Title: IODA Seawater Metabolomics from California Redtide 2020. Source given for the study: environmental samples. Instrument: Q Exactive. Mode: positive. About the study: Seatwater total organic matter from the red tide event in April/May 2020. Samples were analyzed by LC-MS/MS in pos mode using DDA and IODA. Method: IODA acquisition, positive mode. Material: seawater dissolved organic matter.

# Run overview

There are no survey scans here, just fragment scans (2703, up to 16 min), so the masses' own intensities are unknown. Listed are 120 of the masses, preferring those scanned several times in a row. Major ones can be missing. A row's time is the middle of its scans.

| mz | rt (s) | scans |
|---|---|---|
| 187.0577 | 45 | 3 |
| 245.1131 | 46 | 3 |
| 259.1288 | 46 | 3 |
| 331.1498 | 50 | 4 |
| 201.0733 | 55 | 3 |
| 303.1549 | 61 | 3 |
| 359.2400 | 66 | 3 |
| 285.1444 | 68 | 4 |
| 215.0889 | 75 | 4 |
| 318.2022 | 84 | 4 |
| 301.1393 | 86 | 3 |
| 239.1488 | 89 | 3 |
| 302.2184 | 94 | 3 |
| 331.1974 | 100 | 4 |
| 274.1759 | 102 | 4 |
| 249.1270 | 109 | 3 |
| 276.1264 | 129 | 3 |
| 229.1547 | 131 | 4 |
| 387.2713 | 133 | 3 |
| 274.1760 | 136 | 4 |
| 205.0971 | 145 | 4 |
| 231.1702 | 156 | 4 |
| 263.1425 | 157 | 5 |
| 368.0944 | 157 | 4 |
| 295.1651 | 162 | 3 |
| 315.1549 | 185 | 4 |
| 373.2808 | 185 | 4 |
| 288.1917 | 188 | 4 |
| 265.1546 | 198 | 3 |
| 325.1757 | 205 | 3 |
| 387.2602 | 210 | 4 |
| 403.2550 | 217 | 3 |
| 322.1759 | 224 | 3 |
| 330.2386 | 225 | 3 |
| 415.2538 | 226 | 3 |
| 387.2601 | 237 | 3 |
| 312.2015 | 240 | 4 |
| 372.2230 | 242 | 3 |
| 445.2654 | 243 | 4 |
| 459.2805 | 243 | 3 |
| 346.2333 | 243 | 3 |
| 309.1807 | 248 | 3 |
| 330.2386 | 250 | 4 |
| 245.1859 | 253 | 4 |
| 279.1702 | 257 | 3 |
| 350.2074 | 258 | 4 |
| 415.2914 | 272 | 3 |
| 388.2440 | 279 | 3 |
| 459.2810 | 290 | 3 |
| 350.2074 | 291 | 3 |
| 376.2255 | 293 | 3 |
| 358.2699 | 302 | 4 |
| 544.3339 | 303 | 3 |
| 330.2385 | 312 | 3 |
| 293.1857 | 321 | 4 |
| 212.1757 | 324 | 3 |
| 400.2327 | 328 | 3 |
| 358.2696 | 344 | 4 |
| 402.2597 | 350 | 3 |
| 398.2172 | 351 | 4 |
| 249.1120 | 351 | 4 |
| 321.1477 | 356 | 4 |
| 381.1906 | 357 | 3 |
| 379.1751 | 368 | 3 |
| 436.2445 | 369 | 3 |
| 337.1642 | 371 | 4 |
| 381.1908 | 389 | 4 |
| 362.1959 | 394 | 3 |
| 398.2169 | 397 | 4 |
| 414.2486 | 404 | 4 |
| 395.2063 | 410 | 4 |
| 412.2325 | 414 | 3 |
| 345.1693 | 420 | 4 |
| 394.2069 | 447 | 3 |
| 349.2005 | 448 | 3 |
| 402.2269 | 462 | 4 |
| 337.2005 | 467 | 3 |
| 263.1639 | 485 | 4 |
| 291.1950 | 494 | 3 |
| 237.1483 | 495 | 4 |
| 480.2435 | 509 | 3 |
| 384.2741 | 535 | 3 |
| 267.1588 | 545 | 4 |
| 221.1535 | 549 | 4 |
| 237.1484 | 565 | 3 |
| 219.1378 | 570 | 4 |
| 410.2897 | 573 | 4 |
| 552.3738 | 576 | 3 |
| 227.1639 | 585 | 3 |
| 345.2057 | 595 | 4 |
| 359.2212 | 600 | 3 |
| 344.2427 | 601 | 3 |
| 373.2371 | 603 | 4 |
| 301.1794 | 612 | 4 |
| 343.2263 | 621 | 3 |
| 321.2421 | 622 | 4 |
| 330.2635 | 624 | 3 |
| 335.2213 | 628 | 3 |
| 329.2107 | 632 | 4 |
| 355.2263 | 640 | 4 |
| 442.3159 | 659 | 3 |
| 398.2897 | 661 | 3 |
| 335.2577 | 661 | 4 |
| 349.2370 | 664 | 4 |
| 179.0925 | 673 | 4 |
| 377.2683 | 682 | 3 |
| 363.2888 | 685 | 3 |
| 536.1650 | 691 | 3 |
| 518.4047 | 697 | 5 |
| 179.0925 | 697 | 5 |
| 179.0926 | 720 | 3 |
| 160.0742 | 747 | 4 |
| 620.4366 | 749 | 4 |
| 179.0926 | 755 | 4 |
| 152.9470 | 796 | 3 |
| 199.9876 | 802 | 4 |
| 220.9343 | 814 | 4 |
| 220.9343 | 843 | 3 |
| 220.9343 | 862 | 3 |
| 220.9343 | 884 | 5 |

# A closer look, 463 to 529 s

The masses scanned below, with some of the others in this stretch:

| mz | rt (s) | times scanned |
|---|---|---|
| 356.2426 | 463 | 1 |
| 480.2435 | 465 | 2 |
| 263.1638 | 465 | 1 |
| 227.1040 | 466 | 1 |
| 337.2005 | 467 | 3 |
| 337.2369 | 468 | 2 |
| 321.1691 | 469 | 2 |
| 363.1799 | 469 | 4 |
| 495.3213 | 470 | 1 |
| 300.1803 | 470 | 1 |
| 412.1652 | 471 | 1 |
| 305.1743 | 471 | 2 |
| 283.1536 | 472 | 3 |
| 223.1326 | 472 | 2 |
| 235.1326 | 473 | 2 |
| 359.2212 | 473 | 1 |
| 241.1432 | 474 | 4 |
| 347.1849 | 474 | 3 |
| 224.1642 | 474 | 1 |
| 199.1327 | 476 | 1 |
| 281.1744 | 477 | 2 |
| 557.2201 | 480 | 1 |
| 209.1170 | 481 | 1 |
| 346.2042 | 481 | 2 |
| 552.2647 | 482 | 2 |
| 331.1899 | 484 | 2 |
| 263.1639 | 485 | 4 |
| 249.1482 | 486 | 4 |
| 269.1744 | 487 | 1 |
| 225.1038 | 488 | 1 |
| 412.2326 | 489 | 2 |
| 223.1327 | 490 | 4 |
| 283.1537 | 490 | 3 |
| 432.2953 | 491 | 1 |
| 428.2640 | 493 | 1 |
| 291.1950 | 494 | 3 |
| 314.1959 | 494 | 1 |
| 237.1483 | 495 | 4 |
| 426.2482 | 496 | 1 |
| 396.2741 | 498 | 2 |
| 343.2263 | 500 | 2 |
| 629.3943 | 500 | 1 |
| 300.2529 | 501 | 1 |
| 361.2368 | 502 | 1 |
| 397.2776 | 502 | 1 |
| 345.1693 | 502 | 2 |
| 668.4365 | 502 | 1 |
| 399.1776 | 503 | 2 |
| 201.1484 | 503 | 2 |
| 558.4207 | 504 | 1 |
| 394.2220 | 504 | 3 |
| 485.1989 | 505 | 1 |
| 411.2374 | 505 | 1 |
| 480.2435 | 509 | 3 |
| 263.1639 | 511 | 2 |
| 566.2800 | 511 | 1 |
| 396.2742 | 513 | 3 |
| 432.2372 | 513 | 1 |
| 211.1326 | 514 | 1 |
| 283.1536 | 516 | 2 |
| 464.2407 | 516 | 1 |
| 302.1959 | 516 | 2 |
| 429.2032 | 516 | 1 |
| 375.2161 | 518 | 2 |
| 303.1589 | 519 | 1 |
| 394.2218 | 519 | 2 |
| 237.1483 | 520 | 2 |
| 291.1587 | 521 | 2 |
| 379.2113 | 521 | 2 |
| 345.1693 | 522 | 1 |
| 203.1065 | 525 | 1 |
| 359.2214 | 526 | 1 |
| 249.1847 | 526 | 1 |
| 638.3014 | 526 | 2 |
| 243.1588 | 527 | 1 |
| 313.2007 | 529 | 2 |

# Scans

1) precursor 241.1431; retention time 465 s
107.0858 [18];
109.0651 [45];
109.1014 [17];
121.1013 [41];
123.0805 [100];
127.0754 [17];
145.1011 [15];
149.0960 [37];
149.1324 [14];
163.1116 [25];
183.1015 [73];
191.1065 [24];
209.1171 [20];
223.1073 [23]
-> The ion is C13H21O4+.
Annotated peaks: 107.0858 C8H11+ | 109.0651 C7H9O+ | 109.1014 C8H13+ | 127.0754 C7H11O2+ | 149.0960 C10H13O+ (loss of C3H8O3) | 149.1324 C11H17+ (loss of C2H4O4) | 163.1116 C11H15O+ (loss of C2H6O3) | 183.1015 C10H15O3+ (loss of C3H6O) | 191.1065 C12H15O2+ | 209.1171 C12H17O3+ (loss of CH4O)

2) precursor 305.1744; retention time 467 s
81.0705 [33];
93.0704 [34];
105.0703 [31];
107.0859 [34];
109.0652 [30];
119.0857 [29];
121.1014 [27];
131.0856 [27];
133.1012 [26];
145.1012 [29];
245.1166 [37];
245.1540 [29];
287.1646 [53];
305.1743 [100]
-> The ion is C18H25O4+.
Annotated peaks: 81.0705 C6H9+ | 93.0704 C7H9+ | 105.0703 C8H9+ | 107.0859 C8H11+ | 109.0652 C7H9O+ | 119.0857 C9H11+ | 245.1166 C15H17O3+ (loss of C3H8O) | 245.1540 C16H21O2+ (loss of C2H4O2) | 287.1646 C18H23O3+ (loss of H2O) | 305.1743 precursor

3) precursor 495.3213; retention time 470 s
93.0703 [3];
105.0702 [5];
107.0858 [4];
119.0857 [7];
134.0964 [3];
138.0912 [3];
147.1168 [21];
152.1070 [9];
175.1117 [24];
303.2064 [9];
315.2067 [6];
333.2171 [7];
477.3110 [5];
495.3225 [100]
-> The ion is C30H43N2O4+.
Annotated peaks: 93.0703 C7H9+ | 105.0702 C8H9+ | 107.0858 C8H11+ | 119.0857 C9H11+ | 134.0964 C9H12N+ | 138.0912 C8H12NO+ | 147.1168 C11H15+ | 152.1070 C9H14NO+ | 175.1117 C12H15O+ | 303.2064 C18H27N2O2+ | 315.2067 C19H27N2O2+ | 333.2171 C19H29N2O3+ | 477.3110 C30H41N2O3+ (loss of H2O) | 495.3225 precursor

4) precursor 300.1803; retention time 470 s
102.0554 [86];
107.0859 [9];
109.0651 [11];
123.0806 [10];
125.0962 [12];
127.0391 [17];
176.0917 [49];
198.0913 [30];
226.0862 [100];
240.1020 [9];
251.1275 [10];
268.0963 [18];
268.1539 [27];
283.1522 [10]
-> The ion is C15H26NO5+.
Annotated peaks: 102.0554 C4H8NO2+ | 107.0859 C8H11+ | 109.0651 C7H9O+ | 125.0962 C8H13O+ | 127.0391 C6H7O3+ | 176.0917 C7H14NO4+ | 198.0913 C13H12NO+ | 251.1275 C14H19O4+ | 268.1539 C14H22NO4+ (loss of CH4O)

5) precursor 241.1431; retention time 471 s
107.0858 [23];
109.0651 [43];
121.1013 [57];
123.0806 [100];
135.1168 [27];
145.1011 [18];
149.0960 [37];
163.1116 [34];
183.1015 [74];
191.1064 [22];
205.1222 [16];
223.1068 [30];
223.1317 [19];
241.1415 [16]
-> The ion is C13H21O4+.
Annotated peaks: 107.0858 C8H11+ | 109.0651 C7H9O+ | 135.1168 C10H15+ | 149.0960 C10H13O+ (loss of C3H8O3) | 163.1116 C11H15O+ (loss of C2H6O3) | 183.1015 C10H15O3+ (loss of C3H6O) | 191.1064 C12H15O2+ | 205.1222 C13H17O2+ (loss of 2 H2O) | 241.1415 precursor

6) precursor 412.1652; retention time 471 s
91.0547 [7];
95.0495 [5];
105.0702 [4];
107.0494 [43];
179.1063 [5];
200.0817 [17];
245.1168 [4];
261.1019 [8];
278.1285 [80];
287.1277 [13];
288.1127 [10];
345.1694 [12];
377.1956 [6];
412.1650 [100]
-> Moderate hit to Coelenteramide, O=C(Cc1ccc(O)cc1)Nc1ncc(-c2ccc(O)cc2)nc1Cc1ccccc1; C25H21N3O3 as [M+H]+. The formula is firmer than the structure. Class: Benzenoids > Benzene and substituted derivatives.
Annotated peaks: 91.0547 C7H7+ | 107.0494 C7H7O+ | 200.0817 C11H10N3O+ | 261.1019 C17H13N2O+ | 278.1285 C17H16N3O+ | 288.1127 C18H14N3O+ | 412.1650 precursor

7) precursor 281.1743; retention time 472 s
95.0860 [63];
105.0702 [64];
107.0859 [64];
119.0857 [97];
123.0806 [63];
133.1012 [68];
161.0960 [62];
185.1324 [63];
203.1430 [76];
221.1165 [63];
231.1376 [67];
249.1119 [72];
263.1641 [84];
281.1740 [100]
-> The ion is C16H25O4+.
Annotated peaks: 95.0860 C7H11+ | 105.0702 C8H9+ | 107.0859 C8H11+ | 119.0857 C9H11+ | 161.0960 C11H13O+ | 185.1324 C14H17+ | 203.1430 C14H19O+ (loss of C2H6O3) | 221.1165 C13H17O3+ (loss of C3H8O) | 231.1376 C15H19O2+ | 263.1641 C16H23O3+ (loss of H2O) | 281.1740 precursor

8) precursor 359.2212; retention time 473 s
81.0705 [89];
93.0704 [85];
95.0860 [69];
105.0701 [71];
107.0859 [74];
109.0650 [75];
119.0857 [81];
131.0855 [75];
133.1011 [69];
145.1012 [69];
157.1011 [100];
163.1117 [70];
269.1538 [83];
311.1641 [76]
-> C22H31O4+; most likely C22H30O4 as [M+H]+. No structure assigned.
Annotated peaks: 81.0705 C6H9+ | 93.0704 C7H9+ | 95.0860 C7H11+ | 105.0701 C8H9+ | 107.0859 C8H11+ | 109.0650 C7H9O+ | 119.0857 C9H11+ | 157.1011 C12H13+ | 163.1117 C11H15O+ | 269.1538 C18H21O2+ (loss of C4H10O2) | 311.1641 C20H23O3+

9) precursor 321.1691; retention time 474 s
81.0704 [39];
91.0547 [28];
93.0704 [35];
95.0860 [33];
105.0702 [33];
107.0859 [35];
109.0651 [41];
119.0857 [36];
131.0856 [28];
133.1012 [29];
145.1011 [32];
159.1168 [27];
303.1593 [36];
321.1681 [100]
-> C18H25O5+; most likely C18H24O5 as [M+H]+. No structure assigned.
Annotated peaks: 81.0704 C6H9+ | 91.0547 C7H7+ | 93.0704 C7H9+ | 95.0860 C7H11+ | 105.0702 C8H9+ | 107.0859 C8H11+ | 109.0651 C7H9O+ | 119.0857 C9H11+ | 159.1168 C12H15+ | 303.1593 C18H23O4+ (loss of H2O) | 321.1681 precursor

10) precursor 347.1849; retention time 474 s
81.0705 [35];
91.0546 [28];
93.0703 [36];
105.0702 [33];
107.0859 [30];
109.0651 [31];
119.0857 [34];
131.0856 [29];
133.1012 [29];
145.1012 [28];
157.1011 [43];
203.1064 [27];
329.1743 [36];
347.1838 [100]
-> The ion is C20H27O5+.
Annotated peaks: 81.0705 C6H9+ | 91.0546 C7H7+ | 93.0703 C7H9+ | 105.0702 C8H9+ | 107.0859 C8H11+ | 109.0651 C7H9O+ | 119.0857 C9H11+ | 157.1011 C12H13+ | 203.1064 C13H15O2+ | 329.1743 C20H25O4+ (loss of H2O) | 347.1838 precursor

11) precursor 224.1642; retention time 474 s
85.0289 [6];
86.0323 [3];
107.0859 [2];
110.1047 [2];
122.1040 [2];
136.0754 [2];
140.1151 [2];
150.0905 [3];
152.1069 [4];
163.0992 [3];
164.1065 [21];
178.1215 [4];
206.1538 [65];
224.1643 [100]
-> The ion is C13H22NO2+.
Annotated peaks: 85.0289 C4H5O2+ | 150.0905 C9H12NO+ (loss of C4H10O) | 152.1069 C9H14NO+ (loss of C4H8O) | 164.1065 C10H14NO+ (loss of C3H8O) | 206.1538 C13H20NO+ (loss of H2O) | 224.1643 precursor

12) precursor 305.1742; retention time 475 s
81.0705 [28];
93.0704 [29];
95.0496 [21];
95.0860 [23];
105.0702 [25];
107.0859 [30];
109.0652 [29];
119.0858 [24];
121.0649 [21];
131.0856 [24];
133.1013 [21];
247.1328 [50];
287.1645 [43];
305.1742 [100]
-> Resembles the [M+H-2H2O]+ spectrum of Dihydroartemisinin (CC1CCC2C(C)C(O)OC3OC4(C)CCC1C32OO4, m/z 249.1485); the precursor differs by +C3H4O. Ion formula C18H25O4+. The scaffold is a hypothesis.
Annotated peaks: 81.0705 C6H9+ | 93.0704 C7H9+ | 95.0496 C6H7O+ | 95.0860 C7H11+ | 105.0702 C8H9+ | 107.0859 C8H11+ | 109.0652 C7H9O+ | 119.0858 C9H11+ | 121.0649 C8H9O+ | 247.1328 C15H19O3+ (loss of C3H6O) | 287.1645 C18H23O3+ (loss of H2O) | 305.1742 precursor

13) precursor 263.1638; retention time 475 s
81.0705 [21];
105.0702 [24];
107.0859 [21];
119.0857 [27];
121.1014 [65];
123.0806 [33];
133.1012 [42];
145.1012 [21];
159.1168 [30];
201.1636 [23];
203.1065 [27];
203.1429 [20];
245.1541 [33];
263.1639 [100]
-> The ion is C16H23O3+.
Annotated peaks: 81.0705 C6H9+ | 105.0702 C8H9+ | 107.0859 C8H11+ | 119.0857 C9H11+ | 159.1168 C12H15+ | 201.1636 C15H21+ (loss of CH2O3) | 203.1065 C13H15O2+ (loss of C3H8O) | 203.1429 C14H19O+ (loss of C2H4O2) | 245.1541 C16H21O2+ (loss of H2O) | 263.1639 precursor

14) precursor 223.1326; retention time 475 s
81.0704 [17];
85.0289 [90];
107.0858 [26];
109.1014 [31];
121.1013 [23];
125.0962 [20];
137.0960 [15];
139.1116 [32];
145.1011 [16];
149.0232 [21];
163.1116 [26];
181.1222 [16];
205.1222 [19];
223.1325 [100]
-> The ion is C13H19O3+.
Annotated peaks: 81.0704 C6H9+ | 85.0289 C4H5O2+ | 107.0858 C8H11+ | 109.1014 C8H13+ | 125.0962 C8H13O+ (loss of C5H6O2) | 137.0960 C9H13O+ (loss of C4H6O2) | 139.1116 C9H15O+ (loss of C4H4O2) | 163.1116 C11H15O+ (loss of C2H4O2) | 181.1222 C11H17O2+ (loss of C2H2O) | 205.1222 C13H17O2+ (loss of H2O) | 223.1325 precursor

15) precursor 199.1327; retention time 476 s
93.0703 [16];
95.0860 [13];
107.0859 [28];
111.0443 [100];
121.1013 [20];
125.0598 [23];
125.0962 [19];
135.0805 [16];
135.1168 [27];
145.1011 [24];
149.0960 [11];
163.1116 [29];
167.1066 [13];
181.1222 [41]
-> C11H19O3+; most likely C11H18O3 as [M+H]+. No structure assigned.
Annotated peaks: 93.0703 C7H9+ | 95.0860 C7H11+ | 107.0859 C8H11+ (loss of C3H8O3) | 111.0443 C6H7O2+ (loss of C5H12O) | 125.0598 C7H9O2+ (loss of C4H10O) | 125.0962 C8H13O+ (loss of C3H6O2) | 135.1168 C10H15+ (loss of CH2O2 + H2O) | 149.0960 C10H13O+ | 163.1116 C11H15O+ (loss of 2 H2O) | 167.1066 C10H15O2+ (loss of CH4O) | 181.1222 C11H17O2+ (loss of H2O)

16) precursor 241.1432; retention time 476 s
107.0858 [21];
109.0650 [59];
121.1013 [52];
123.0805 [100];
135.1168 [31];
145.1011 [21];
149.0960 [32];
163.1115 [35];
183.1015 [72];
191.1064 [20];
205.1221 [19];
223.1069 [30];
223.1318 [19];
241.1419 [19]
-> The ion is C13H21O4+.
Annotated peaks: 107.0858 C8H11+ | 109.0650 C7H9O+ | 135.1168 C10H15+ | 149.0960 C10H13O+ (loss of C3H8O3) | 163.1115 C11H15O+ (loss of C2H6O3) | 183.1015 C10H15O3+ (loss of C3H6O) | 191.1064 C12H15O2+ | 205.1221 C13H17O2+ (loss of 2 H2O) | 241.1419 precursor

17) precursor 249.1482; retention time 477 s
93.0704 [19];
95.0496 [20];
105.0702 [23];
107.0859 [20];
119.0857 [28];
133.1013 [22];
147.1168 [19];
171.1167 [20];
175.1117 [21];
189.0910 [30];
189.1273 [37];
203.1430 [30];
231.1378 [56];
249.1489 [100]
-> C15H21O3+; most likely C15H20O3 as [M+H]+. No structure assigned. Class: Prenol lipids.
Annotated peaks: 93.0704 C7H9+ | 95.0496 C6H7O+ | 105.0702 C8H9+ | 107.0859 C8H11+ | 119.0857 C9H11+ | 147.1168 C11H15+ | 171.1167 C13H15+ (loss of C2H6O3) | 175.1117 C12H15O+ (loss of C3H6O2) | 189.0910 C12H13O2+ (loss of C3H8O) | 189.1273 C13H17O+ (loss of C2H4O2) | 203.1430 C14H19O+ (loss of CH2O2) | 231.1378 C15H19O2+ (loss of H2O) | 249.1489 precursor

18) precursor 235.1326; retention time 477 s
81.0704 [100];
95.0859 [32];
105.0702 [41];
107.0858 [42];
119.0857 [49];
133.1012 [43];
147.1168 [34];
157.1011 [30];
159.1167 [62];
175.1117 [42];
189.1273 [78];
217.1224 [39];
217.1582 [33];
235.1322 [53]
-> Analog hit: 3a-hydroxy-3,5a,9-trimethyl-2H,3H,3aH,4H,5H,5aH,6H,7H,8H,9bH-naphtho[1,2-b]furan-2-one | CC1=C2C3OC(=O)C(C)C3(O)CCC2(C)CCC1 | [M+H]+ | delta -16.0313 | -CH4. Likely C14H18O3, observed as [M+H]+. The formula is firmer than the structure.
Annotated peaks: 81.0704 C6H9+ | 95.0859 C7H11+ | 105.0702 C8H9+ | 107.0858 C8H11+ | 119.0857 C9H11+ | 147.1168 C11H15+ (loss of C3H4O3) | 157.1011 C12H13+ (loss of C2H6O3) | 159.1167 C12H15+ (loss of C2H4O3) | 189.1273 C13H17O+ (loss of CH2O2) | 217.1224 C14H17O2+ (loss of H2O) | 235.1322 precursor

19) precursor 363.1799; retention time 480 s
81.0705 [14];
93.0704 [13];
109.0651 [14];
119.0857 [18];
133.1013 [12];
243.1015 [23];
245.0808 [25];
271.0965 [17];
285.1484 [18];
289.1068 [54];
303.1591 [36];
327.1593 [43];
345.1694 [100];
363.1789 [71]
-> C20H27O6+; most likely C20H26O6 as [M+H]+. No structure assigned.
Annotated peaks: 81.0705 C6H9+ | 93.0704 C7H9+ | 109.0651 C7H9O+ | 119.0857 C9H11+ | 243.1015 C15H15O3+ | 245.0808 C14H13O4+ | 285.1484 C18H21O3+ (loss of C2H6O3) | 289.1068 C16H17O5+ (loss of C4H10O) | 303.1591 C18H23O4+ (loss of C2H4O2) | 327.1593 C20H23O4+ (loss of 2 H2O) | 345.1694 C20H25O5+ (loss of H2O) | 363.1789 precursor

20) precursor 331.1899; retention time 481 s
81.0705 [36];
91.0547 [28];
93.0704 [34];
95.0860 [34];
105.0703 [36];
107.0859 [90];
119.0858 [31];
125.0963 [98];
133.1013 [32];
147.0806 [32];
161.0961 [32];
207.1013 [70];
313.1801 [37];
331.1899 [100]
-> Level 3: related to the [M+H]+ ion of 4-Androsten-11beta-ol-3,17-dione, CC12CC(O)C3C(CCC4=CC(=O)CCC43C)C1CCC2=O, with +CO (+27.9949 Da). That gives C20H26O4 ([M+H]+). The scaffold is a hypothesis.
Annotated peaks: 81.0705 C6H9+ | 91.0547 C7H7+ | 93.0704 C7H9+ | 95.0860 C7H11+ | 105.0703 C8H9+ | 107.0859 C8H11+ | 119.0858 C9H11+ | 147.0806 C10H11O+ | 161.0961 C11H13O+ | 331.1899 precursor

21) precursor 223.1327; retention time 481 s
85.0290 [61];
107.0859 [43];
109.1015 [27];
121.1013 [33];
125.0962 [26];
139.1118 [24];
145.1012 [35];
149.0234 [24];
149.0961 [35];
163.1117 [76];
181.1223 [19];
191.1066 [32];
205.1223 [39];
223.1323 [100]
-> The ion is C13H19O3+.
Annotated peaks: 85.0290 C4H5O2+ | 107.0859 C8H11+ | 109.1015 C8H13+ | 125.0962 C8H13O+ (loss of C5H6O2) | 139.1118 C9H15O+ (loss of C4H4O2) | 149.0961 C10H13O+ (loss of C3H6O2) | 163.1117 C11H15O+ (loss of C2H4O2) | 181.1223 C11H17O2+ (loss of C2H2O) | 191.1066 C12H15O2+ (loss of CH4O) | 205.1223 C13H17O2+ (loss of H2O) | 223.1323 precursor

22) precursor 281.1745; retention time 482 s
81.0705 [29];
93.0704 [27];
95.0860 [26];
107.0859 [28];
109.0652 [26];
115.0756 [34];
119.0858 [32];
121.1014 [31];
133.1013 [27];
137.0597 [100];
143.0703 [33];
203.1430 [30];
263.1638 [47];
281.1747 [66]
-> C16H25O4+; most likely C16H24O4 as [M+H]+. No structure assigned.
Structure candidates for C16H24O4 [M+H]+, most likely first: CC1CCCC=CC2CC(O)CC2C(O)C=CC(=O)O1 (0.10) | other (0.90)
Annotated peaks: 81.0705 C6H9+ | 93.0704 C7H9+ | 95.0860 C7H11+ | 107.0859 C8H11+ | 109.0652 C7H9O+ | 115.0756 C6H11O2+ | 119.0858 C9H11+ | 137.0597 C8H9O2+ | 143.0703 C7H11O3+ | 203.1430 C14H19O+ (loss of C2H6O3) | 263.1638 C16H23O3+ (loss of H2O) | 281.1747 precursor

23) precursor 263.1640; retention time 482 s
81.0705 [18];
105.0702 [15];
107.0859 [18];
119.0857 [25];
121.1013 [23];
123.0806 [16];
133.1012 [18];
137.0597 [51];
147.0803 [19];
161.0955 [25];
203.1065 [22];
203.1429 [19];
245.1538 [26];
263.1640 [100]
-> The ion is C16H23O3+.
Annotated peaks: 81.0705 C6H9+ | 105.0702 C8H9+ | 107.0859 C8H11+ | 119.0857 C9H11+ | 137.0597 C8H9O2+ | 147.0803 C10H11O+ | 161.0955 C11H13O+ | 203.1065 C13H15O2+ (loss of C3H8O) | 203.1429 C14H19O+ (loss of C2H4O2) | 245.1538 C16H21O2+ (loss of H2O) | 263.1640 precursor

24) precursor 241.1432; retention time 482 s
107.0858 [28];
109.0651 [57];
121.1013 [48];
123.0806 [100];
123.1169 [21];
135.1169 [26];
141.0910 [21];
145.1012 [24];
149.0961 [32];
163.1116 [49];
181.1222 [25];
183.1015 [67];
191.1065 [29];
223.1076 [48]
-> The ion is C13H21O4+.
Annotated peaks: 107.0858 C8H11+ | 109.0651 C7H9O+ | 123.1169 C9H15+ | 135.1169 C10H15+ | 141.0910 C8H13O2+ | 149.0961 C10H13O+ (loss of C3H8O3) | 163.1116 C11H15O+ (loss of C2H6O3) | 181.1222 C11H17O2+ (loss of C2H4O2) | 183.1015 C10H15O3+ (loss of C3H6O) | 191.1065 C12H15O2+

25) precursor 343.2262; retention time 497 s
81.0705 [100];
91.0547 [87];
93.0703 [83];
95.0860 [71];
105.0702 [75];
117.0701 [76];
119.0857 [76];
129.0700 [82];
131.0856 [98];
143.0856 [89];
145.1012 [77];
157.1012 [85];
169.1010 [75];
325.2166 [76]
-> C22H31O3+; most likely C22H30O3 as [M+H]+. No structure assigned.
Structure candidates, most likely first: Iloprost, CC#CCC(C)C(O)C=CC1C(O)CC2CC(=CCCCC(=O)O)CC21 as [M+H-H2O]+ (0.11) | CC12CCC3C(CC(O)C45CC4CCC35C)C1CCC21C=CC(=O)O1 as [M+H]+ (0.04) | CCC=CCC1OC1=CC=CCC=CCC=CCC=CCCC(=O)O as [M+H]+ (0.03) | other (0.82)
Annotated peaks: 81.0705 C6H9+ | 91.0547 C7H7+ | 93.0703 C7H9+ | 95.0860 C7H11+ | 105.0702 C8H9+ | 117.0701 C9H9+ | 119.0857 C9H11+ | 129.0700 C10H9+ | 143.0856 C11H11+ | 157.1012 C12H13+ | 169.1010 C13H13+ | 325.2166 C22H29O2+ (loss of H2O)

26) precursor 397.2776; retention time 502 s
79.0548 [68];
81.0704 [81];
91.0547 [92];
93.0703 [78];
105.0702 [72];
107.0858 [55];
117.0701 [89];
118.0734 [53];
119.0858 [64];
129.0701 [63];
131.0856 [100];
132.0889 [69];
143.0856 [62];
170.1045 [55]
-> The ion is C22H38NO5+. The selected precursor is its M+1 isotope peak.

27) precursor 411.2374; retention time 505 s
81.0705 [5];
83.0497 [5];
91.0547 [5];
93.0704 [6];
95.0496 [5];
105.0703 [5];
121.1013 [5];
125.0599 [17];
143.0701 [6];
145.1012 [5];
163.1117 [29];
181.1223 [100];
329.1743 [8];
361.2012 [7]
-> C22H35O7+; most likely C22H34O7 as [M+H]+. No structure assigned.
Annotated peaks: 81.0705 C6H9+ | 83.0497 C5H7O+ | 91.0547 C7H7+ | 93.0704 C7H9+ | 95.0496 C6H7O+ | 105.0703 C8H9+ | 125.0599 C7H9O2+ | 143.0701 C7H11O3+ | 163.1117 C11H15O+ | 181.1223 C11H17O2+ | 329.1743 C20H25O4+ | 361.2012 C21H29O5+

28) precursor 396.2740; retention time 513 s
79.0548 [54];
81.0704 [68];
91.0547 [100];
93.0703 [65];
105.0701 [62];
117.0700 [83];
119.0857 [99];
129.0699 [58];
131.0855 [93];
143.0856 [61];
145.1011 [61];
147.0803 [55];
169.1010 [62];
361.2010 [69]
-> C22H38NO5+; most likely C22H34O5 as [M+NH4]+. No structure assigned.
Annotated peaks: 79.0548 C6H7+ | 81.0704 C6H9+ | 91.0547 C7H7+ | 93.0703 C7H9+ | 105.0701 C8H9+ | 117.0700 C9H9+ | 119.0857 C9H11+ | 129.0699 C10H9+ | 143.0856 C11H11+ | 147.0803 C10H11O+ | 169.1010 C13H13+

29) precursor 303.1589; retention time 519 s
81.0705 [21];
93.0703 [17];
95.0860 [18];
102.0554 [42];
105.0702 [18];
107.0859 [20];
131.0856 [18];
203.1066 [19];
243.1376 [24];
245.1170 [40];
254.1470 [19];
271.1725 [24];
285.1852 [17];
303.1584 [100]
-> The ion is C18H23O4+.
Annotated peaks: 81.0705 C6H9+ | 93.0703 C7H9+ | 95.0860 C7H11+ | 105.0702 C8H9+ | 107.0859 C8H11+ | 203.1066 C13H15O2+ | 243.1376 C16H19O2+ (loss of C2H4O2) | 245.1170 C15H17O3+ (loss of C3H6O) | 303.1584 precursor

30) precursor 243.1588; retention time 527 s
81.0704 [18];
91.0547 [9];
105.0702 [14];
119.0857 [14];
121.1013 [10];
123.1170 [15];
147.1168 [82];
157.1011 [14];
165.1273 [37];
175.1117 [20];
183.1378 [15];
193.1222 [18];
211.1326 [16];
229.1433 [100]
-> Tentatively the lipid FA 12:2;O2 methyl ester (C13H22O4, [M+H]+).
Annotated peaks: 81.0704 C6H9+ | 91.0547 C7H7+ | 105.0702 C8H9+ | 119.0857 C9H11+ | 123.1170 C9H15+ | 147.1168 C11H15+ | 157.1011 C12H13+ | 165.1273 C11H17O+ (loss of C2H6O3) | 175.1117 C12H15O+ | 183.1378 C11H19O2+ (loss of C2H4O2) | 193.1222 C12H17O2+ | 211.1326 C12H19O3+ (loss of CH4O) | 229.1433 C12H21O4+ (loss of CH2)

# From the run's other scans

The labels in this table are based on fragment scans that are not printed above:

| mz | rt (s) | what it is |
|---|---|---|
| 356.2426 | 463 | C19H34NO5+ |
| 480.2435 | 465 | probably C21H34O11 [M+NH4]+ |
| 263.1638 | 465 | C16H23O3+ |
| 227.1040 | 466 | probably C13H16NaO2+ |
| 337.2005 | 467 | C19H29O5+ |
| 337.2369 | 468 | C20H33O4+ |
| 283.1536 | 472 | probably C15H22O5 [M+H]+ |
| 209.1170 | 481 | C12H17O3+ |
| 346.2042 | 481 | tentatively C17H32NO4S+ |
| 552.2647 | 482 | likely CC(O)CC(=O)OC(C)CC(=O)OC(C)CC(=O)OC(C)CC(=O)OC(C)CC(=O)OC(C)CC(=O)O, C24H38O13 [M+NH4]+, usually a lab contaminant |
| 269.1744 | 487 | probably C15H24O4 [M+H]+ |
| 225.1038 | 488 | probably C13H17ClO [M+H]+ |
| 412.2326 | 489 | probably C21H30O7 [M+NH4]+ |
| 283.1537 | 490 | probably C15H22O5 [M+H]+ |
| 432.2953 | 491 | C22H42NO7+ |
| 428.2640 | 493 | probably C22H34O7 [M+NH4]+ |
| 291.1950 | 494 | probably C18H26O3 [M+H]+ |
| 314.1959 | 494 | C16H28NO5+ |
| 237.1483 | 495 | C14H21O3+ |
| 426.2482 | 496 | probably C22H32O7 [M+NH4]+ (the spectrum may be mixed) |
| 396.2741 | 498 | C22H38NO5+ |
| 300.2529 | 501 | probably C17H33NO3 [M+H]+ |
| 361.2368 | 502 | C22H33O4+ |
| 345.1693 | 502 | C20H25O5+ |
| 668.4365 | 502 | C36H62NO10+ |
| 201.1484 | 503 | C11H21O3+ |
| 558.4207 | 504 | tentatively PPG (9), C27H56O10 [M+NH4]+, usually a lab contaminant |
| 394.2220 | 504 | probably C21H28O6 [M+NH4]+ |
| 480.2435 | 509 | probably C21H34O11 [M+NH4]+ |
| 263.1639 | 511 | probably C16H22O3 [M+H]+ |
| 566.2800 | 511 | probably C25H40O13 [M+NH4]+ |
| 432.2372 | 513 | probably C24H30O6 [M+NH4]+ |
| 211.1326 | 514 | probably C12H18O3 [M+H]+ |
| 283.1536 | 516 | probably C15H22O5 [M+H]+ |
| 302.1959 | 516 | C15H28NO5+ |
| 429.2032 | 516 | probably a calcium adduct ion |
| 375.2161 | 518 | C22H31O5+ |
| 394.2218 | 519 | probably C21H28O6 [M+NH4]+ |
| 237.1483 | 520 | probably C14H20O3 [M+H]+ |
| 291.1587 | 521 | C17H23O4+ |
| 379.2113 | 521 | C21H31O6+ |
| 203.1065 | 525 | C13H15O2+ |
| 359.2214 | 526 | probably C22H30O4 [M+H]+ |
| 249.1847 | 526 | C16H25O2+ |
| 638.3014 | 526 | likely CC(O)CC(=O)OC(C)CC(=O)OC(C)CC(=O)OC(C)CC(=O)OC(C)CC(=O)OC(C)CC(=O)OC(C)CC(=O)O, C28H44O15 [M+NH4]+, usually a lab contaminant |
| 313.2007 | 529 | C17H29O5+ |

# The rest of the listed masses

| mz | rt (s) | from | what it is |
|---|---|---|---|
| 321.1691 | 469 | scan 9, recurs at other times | probably C18H24O5 [M+H]+ (perhaps background, or a peak's tail) |
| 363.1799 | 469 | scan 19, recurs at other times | probably C20H26O6 [M+H]+ (perhaps background, or a peak's tail) |
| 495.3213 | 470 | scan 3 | C30H43N2O4+ |
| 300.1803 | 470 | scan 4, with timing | probably [M+NH4]+ of the molecule that gives 283.1536 (C15H22O5) |
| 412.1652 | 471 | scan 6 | tentatively Coelenteramide or an isomer, C25H21N3O3 [M+H]+ |
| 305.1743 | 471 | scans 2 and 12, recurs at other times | C18H25O4+ (perhaps background, or a peak's tail) |
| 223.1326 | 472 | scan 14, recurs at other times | C13H19O3+ (perhaps background, or a peak's tail) |
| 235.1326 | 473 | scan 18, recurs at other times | probably C14H18O3 [M+H]+ (perhaps background, or a peak's tail) |
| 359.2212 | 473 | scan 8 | probably C22H30O4 [M+H]+ |
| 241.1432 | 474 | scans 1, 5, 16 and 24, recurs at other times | C13H21O4+ (perhaps background, or a peak's tail) |
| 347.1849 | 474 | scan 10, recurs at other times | C20H27O5+ (perhaps background, or a peak's tail) |
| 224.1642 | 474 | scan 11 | C13H22NO2+ |
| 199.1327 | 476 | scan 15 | probably C11H18O3 [M+H]+ |
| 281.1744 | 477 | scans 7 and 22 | probably C16H24O4 [M+H]+ |
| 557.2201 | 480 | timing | probably [M+Na]+ of the molecule that gives 552.2647 (C24H38O13), usually a lab contaminant |
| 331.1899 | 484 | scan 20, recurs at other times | probably C20H26O4 [M+H]+ (perhaps background, or a peak's tail) |
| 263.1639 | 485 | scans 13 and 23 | C16H23O3+ |
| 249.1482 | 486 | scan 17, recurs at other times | probably C15H20O3 [M+H]+ (perhaps background, or a peak's tail) |
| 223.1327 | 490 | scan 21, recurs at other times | C13H19O3+ (perhaps background, or a peak's tail) |
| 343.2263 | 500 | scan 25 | probably C22H30O3 [M+H]+ |
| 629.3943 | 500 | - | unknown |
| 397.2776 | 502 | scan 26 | perhaps an isotope peak of C22H38NO5+ |
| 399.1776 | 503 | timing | probably [M+Na]+ of the molecule that gives 394.2220 (C21H28O6) |
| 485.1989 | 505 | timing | probably [M+Na]+ of the molecule that gives 480.2435 (C21H34O11) |
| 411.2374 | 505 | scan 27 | probably C22H34O7 [M+H]+ |
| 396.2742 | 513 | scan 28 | probably C22H34O5 [M+NH4]+ |
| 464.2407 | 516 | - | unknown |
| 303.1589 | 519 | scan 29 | C18H23O4+ |
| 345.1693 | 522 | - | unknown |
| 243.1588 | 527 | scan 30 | tentatively FA 12:2;O2 methyl ester, C13H22O4 [M+H]+ |

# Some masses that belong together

- At 472 s, 2 masses probably come from one molecule, C15H22O5: 283.1536 [M+H]+ and 300.1803 [M+NH4]+.
- At 482 s, 2 masses probably come from one molecule, likely CC(O)CC(=O)OC(C)CC(=O)OC(C)CC(=O)OC(C)CC(=O)OC(C)CC(=O)OC(C)CC(=O)O (C24H38O13), usually a lab contaminant: 552.2647 [M+NH4]+ and 557.2201 [M+Na]+.
- At 504 s, 2 masses probably come from one molecule, C21H28O6: 394.2220 [M+NH4]+ and 399.1776 [M+Na]+.
- At 509 s, 2 masses probably come from one molecule, C21H34O11: 480.2435 [M+NH4]+ and 485.1989 [M+Na]+.